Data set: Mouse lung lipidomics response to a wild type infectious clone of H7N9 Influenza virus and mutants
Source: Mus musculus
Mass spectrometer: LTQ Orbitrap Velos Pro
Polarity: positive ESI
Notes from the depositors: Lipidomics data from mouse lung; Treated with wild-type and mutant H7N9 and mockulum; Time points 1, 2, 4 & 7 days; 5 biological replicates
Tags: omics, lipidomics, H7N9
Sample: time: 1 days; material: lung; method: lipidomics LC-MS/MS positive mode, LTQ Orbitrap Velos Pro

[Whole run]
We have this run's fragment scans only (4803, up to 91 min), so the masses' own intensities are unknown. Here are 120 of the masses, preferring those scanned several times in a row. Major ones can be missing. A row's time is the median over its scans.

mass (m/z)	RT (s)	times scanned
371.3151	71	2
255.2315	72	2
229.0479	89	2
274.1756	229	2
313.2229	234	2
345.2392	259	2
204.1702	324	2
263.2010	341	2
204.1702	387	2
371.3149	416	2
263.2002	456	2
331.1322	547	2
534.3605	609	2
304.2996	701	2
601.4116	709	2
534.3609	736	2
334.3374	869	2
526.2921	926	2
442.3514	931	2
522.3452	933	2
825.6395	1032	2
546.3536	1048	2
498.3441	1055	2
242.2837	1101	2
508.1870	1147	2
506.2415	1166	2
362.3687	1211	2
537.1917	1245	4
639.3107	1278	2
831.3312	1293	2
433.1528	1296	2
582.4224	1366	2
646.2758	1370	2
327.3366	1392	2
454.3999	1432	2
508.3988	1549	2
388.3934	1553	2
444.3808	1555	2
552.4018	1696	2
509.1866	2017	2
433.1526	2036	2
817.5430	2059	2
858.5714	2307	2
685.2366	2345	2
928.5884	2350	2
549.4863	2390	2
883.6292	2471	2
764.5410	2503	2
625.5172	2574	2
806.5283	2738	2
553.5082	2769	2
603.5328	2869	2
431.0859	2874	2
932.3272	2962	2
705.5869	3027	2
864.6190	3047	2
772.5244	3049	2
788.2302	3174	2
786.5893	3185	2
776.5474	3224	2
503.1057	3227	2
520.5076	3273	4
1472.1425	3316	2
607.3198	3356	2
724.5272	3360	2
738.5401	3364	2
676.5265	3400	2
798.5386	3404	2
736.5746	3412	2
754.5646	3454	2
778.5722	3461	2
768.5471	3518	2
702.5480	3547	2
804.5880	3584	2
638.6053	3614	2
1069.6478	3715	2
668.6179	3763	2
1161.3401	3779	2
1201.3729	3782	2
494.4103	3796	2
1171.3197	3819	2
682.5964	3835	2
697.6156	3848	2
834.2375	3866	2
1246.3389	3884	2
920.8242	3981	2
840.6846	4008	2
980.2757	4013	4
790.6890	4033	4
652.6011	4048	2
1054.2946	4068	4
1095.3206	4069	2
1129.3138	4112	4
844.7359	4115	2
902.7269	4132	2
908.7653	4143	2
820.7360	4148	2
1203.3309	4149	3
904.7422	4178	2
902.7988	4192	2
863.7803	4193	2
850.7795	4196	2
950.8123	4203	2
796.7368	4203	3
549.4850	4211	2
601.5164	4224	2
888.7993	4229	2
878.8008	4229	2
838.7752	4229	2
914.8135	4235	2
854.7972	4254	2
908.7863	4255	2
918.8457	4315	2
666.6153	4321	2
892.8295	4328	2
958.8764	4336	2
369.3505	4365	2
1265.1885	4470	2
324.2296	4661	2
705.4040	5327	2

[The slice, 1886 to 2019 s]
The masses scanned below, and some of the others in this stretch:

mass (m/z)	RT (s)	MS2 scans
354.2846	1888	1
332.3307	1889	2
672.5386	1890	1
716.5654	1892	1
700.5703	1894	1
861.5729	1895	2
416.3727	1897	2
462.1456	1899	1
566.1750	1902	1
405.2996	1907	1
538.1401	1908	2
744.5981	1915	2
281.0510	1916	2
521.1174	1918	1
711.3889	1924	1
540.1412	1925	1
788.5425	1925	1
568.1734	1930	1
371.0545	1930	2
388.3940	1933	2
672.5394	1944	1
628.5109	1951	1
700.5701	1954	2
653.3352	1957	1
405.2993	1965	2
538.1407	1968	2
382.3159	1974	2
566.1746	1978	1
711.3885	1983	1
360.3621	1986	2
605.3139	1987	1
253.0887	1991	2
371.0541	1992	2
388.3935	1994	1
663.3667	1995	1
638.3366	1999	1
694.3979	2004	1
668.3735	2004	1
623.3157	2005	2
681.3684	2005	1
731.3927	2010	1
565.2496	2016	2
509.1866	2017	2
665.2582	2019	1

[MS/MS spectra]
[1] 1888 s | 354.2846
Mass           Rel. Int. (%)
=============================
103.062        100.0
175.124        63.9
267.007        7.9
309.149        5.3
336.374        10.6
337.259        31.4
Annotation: Mass differences fit NH3 to 337.259.

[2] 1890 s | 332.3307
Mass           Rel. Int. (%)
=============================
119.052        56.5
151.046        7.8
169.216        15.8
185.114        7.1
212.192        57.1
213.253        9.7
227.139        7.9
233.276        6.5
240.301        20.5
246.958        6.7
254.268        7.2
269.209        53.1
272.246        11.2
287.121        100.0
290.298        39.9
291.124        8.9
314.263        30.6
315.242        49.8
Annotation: Best ion formula, uncertain: C23H42N+. A better scan would help confirm this. Much of the strong signal is not assigned to this ion.

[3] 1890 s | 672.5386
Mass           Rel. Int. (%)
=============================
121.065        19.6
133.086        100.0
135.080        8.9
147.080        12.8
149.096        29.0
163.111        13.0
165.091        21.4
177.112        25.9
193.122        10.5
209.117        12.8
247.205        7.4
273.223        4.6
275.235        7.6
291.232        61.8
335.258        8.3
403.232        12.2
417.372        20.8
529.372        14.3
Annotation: Candidate ion formulas, none certain: C38H74NO8+ 0.81. Top candidate: [M+H]+ of C38H73NO8. Under C38H74NO8+: peaks explained: 529.372 C29H53O8+, 403.232 C20H35O8+, 335.258 C21H35O3+, 291.232 C19H31O2+, 247.205 C17H27O+, 209.117 C12H17O3+, 193.122 C12H17O2+, 165.091 C10H13O2+, 163.111 C11H15O+, 149.096 C10H13O+, 147.080 C10H11O+, 135.080 C9H11O+, 121.065 C8H9O+.

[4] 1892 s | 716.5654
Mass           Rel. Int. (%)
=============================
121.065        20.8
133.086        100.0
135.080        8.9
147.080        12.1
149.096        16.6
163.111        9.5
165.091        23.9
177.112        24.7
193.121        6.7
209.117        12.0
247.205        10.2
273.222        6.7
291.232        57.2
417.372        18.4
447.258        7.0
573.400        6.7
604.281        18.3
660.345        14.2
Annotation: Tentatively CCCCCCCCCCCCCCCCCCc1ccc(OCCOCCOCCOCCOCCOCCOCCOCCO)cc1 or a related isomer (C40H74O9, [M+NH4]+). Class: Phenol ethers.
Ranked candidates for C40H74O9 [M+NH4]+: 0.16 CCCCCCCCCCCCCCCCCCc1ccc(OCCOCCOCCOCCOCCOCCOCCOCCO)cc1; 0.05 CCCCCCCCCOCCOCCOCCOCCOCCOCCOCCOCCOc1ccc(CCCCCCCCC)cc1 (in silico); 0.79 not listed
Annotated peaks: 121.065 = C8H9O+; 135.080 = C9H11O+; 147.080 = C10H11O+; 149.096 = C10H13O+; 163.111 = C11H15O+; 165.091 = C10H13O2+; 193.121 = C12H17O2+; 209.117 = C12H17O3+; 247.205 = C17H27O+; 273.222 = C19H29O+; 291.232 = C19H31O2+; 447.258 = C22H39O9+; 573.400 = C31H57O9+

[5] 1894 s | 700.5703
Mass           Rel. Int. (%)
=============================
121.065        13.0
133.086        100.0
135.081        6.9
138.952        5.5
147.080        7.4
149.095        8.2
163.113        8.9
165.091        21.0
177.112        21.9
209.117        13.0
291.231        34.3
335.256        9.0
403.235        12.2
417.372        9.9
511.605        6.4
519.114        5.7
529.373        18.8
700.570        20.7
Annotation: Likely formula C40H74O8 ([M+NH4]+, ion C40H78NO8+).
Annotated peaks: 121.065 = C8H9O+; 135.081 = C9H11O+; 147.080 = C10H11O+; 149.095 = C10H13O+; 165.091 = C10H13O2+; 209.117 = C12H17O3+; 291.231 = C19H31O2+; 335.256 = C21H35O3+; 529.373 = C29H53O8+; 700.570 = C40H78NO8+ (precursor)

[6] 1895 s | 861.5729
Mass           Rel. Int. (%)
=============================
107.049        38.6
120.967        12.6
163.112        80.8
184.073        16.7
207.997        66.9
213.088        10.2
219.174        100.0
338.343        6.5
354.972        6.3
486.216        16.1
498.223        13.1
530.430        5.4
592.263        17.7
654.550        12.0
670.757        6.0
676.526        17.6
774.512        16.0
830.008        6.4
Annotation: Fragments with one fitting formula: 163.112 C11H15O+, 107.049 C7H7O+.

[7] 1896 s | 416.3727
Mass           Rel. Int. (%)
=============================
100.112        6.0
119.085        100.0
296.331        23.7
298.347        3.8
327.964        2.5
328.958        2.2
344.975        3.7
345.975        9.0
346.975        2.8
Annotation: Candidate ion formulas, none certain: C24H50NO4+ 0.72. Under C24H50NO4+: fragments: 296.331 C20H42N+, 119.085 C9H11+.

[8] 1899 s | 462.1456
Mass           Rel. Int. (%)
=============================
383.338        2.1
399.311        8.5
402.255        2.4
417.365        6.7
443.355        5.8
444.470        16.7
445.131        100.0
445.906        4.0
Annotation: Likely siloxane background ion. A better scan would help confirm this.

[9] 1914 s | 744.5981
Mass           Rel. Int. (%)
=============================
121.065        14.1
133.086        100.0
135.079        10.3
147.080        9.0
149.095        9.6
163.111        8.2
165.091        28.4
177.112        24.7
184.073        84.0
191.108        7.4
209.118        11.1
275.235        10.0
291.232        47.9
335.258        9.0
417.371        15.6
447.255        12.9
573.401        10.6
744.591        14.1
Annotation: Fragments with one fitting formula: 165.091 C10H13O2+, 133.086 C6H13O3+, 121.065 C8H9O+. Candidate ion formulas, none certain: C41H83N3O6P+ 0.33.

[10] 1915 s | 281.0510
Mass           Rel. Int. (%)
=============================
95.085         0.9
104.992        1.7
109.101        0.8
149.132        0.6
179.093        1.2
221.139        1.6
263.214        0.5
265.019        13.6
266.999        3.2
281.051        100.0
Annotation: No annotation.

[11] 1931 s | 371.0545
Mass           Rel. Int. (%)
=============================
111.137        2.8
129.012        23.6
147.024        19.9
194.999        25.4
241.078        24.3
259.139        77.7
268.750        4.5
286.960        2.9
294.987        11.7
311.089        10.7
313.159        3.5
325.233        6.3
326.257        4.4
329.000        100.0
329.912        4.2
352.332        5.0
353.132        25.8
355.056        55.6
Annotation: Likely metal adduct ion. A better scan would help confirm this.

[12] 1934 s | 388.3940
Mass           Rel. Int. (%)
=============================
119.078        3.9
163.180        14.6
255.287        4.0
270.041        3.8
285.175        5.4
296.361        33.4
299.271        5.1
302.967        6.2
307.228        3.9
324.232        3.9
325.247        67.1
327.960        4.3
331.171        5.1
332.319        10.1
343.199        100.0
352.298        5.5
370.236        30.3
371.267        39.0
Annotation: The ion is C27H50N+. A better scan would help confirm this.

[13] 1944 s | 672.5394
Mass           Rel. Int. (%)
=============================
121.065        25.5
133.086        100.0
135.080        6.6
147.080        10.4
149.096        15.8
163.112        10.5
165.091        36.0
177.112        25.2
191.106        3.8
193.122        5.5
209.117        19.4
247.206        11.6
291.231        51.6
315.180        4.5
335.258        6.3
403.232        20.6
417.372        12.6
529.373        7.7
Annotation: Candidate ion formulas, none certain: C38H74NO8+ 0.88. Top candidate: [M+H]+ of C38H73NO8. Under C38H74NO8+: assigned ions: 529.373 C29H53O8+, 403.232 C20H35O8+, 335.258 C21H35O3+, 315.180 C16H27O6+, 291.231 C19H31O2+, 247.206 C17H27O+, 209.117 C12H17O3+, 193.122 C12H17O2+, 165.091 C10H13O2+, 163.112 C11H15O+, 149.096 C10H13O+, 147.080 C10H11O+, 135.080 C9H11O+, 121.065 C8H9O+.

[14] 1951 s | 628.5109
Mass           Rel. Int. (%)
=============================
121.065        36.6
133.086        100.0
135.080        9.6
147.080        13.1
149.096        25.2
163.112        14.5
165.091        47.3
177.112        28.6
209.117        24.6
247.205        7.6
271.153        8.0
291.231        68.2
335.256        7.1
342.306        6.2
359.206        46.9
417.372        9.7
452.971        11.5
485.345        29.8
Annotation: Tentatively CCCCCCCCCCCCCCCCCCc1ccc(OCCOCCOCCOCCOCCOCCO)cc1 or a related isomer (C36H66O7, [M+NH4]+).
Ranked candidates for C36H66O7 [M+NH4]+: 0.32 CCCCCCCCCCCCCCCCCCc1ccc(OCCOCCOCCOCCOCCOCCO)cc1; 0.68 not listed
Annotated peaks: 121.065 = C8H9O+; 135.080 = C9H11O+; 147.080 = C10H11O+; 149.096 = C10H13O+; 163.112 = C11H15O+; 165.091 = C10H13O2+; 209.117 = C12H17O3+; 247.205 = C17H27O+; 271.153 = C14H23O5+; 291.231 = C19H31O2+; 335.256 = C21H35O3+; 359.206 = C18H31O7+; 485.345 = C27H49O7+

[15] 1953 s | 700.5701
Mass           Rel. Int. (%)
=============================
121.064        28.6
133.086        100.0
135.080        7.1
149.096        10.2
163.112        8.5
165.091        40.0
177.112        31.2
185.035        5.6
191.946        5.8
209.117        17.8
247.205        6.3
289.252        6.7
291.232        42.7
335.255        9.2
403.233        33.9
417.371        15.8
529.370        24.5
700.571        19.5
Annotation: Likely formula C40H74O8 ([M+NH4]+, ion C40H78NO8+).
Annotated peaks: 121.064 = C8H9O+; 135.080 = C9H11O+; 149.096 = C10H13O+; 163.112 = C11H15O+; 165.091 = C10H13O2+; 209.117 = C12H17O3+; 247.205 = C17H27O+; 289.252 = C20H33O+; 291.232 = C19H31O2+; 403.233 = C20H35O8+; 700.571 = C40H78NO8+ (precursor)

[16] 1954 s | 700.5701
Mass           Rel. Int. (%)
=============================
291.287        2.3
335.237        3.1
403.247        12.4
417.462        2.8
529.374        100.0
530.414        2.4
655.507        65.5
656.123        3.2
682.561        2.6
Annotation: Best ion formula, uncertain: C40H78NO8+. A better scan would help confirm this.
Annotated peaks: 529.374 = C29H53O8+

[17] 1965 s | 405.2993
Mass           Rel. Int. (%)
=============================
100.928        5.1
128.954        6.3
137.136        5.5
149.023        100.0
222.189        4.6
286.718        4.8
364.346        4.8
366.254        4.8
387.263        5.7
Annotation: Candidate ion formulas, none certain: C25H41O4+ 0.49.

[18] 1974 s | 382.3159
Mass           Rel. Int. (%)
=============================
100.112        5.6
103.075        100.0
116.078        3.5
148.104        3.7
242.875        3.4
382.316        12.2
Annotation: Fragments with one fitting formula: 103.075 C5H11O2+, 100.112 C6H14N+.

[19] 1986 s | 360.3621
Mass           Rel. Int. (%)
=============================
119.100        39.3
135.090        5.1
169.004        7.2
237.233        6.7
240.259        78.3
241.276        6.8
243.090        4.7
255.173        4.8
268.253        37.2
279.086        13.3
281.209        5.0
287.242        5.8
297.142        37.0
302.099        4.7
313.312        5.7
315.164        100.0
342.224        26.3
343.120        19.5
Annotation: The ion is C25H46N+. A better scan would help confirm this.

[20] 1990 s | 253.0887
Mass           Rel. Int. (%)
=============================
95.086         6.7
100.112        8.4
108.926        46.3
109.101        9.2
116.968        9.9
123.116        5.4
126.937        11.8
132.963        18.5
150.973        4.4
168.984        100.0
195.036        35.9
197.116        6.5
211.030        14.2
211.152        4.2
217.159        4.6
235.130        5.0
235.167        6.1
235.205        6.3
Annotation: Fragments with one fitting formula: 109.101 C8H13+, 95.086 C7H11+.

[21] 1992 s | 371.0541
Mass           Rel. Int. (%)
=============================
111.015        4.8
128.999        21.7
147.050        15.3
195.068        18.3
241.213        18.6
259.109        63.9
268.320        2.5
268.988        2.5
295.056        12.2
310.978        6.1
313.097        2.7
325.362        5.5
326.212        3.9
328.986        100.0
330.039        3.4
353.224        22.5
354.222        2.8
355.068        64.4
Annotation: Likely metal adduct ion. A better scan would help confirm this.

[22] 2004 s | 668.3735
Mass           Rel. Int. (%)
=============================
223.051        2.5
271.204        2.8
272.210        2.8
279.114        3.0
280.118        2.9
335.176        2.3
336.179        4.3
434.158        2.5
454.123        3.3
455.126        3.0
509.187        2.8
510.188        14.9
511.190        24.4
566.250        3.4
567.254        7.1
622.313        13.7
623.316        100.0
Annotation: Mass differences fit C2H7N to 623.316. Candidate ion formulas, none certain: C31H59NO12P+ 0.12; C36H55NNaO9+ 0.08.

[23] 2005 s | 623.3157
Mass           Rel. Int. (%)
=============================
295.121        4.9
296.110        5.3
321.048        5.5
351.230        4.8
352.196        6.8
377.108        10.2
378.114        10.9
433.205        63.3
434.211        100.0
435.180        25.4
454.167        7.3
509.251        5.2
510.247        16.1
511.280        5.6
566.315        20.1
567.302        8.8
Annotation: Best ion formula, uncertain: C33H51O7P2+. What was isolated is the M+2 isotope of that ion.

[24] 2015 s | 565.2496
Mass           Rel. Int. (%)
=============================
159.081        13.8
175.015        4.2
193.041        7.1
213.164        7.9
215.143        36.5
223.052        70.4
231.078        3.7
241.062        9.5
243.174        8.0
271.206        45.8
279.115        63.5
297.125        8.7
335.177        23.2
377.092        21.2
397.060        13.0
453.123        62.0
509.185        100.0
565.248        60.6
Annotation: Best ion formula, uncertain: C29H43O7P2+.
Annotated peaks: 159.081 = C11H11O+; 175.015 = C6H8O4P+; 213.164 = C16H21+; 215.143 = C15H19O+; 223.052 = C11H12O3P+; 241.062 = C11H14O4P+; 243.174 = C17H23O+; 271.206 = C19H27O+; 279.115 = C15H20O3P+; 297.125 = C15H22O4P+; 335.177 = C19H28O3P+; 377.092 = C15H23O7P2+; 397.060 = C17H19O7P2+; 453.123 = C21H27O7P2+; 509.185 = C25H35O7P2+ (loss of C4H8); 565.248 = C29H43O7P2+ (precursor)

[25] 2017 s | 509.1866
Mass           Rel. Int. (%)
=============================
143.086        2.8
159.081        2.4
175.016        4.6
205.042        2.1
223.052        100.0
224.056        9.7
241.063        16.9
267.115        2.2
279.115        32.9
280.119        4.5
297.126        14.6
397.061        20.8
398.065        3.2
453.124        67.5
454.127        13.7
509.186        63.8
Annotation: Likely metal adduct ion.

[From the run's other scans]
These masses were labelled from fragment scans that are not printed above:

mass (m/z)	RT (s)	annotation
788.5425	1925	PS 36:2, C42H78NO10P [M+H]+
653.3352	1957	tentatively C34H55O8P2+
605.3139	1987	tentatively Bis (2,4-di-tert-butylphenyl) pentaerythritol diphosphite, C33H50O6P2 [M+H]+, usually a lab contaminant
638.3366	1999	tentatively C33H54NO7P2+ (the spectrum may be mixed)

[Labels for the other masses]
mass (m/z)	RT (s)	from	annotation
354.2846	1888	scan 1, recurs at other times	not assigned (perhaps background, or a peak's tail)
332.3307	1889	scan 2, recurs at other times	tentatively C23H42N+ (the spectrum may be mixed) (perhaps background, or a peak's tail)
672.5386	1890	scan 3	not assigned
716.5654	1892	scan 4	tentatively CCCCCCCCCCCCCCCCCCc1ccc(OCCOCCOCCOCCOCCOCCOCCOCCO)cc1 or an isomer, C40H74O9 [M+NH4]+, usually a lab contaminant
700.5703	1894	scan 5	probably C40H74O8 [M+NH4]+
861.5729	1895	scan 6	not assigned
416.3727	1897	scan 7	not assigned
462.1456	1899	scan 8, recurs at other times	probably a siloxane background ion (perhaps background, or a peak's tail)
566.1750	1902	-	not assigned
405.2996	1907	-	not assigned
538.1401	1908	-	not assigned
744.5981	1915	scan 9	not assigned
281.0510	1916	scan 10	not assigned
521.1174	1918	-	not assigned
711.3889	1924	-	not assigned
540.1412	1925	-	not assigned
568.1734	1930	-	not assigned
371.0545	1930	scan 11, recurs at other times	probably a metal adduct ion (perhaps background, or a peak's tail)
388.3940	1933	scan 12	probably C27H50N+
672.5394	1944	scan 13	not assigned
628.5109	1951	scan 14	tentatively CCCCCCCCCCCCCCCCCCc1ccc(OCCOCCOCCOCCOCCOCCO)cc1 or an isomer, C36H66O7 [M+NH4]+, usually a lab contaminant
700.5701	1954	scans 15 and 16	probably C40H74O8 [M+NH4]+
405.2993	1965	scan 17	not assigned
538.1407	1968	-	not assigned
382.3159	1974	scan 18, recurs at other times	not assigned (perhaps background, or a peak's tail)
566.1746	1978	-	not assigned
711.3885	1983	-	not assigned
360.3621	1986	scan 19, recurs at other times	probably C25H46N+ (perhaps background, or a peak's tail)
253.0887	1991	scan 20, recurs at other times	not assigned (perhaps background, or a peak's tail)
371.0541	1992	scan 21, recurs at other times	probably a metal adduct ion (perhaps background, or a peak's tail)
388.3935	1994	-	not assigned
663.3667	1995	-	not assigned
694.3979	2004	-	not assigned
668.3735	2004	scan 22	not assigned
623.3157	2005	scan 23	perhaps an isotope peak of C33H51O7P2+
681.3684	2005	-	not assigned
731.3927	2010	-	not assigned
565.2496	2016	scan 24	tentatively C29H43O7P2+
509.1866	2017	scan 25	probably a metal adduct ion
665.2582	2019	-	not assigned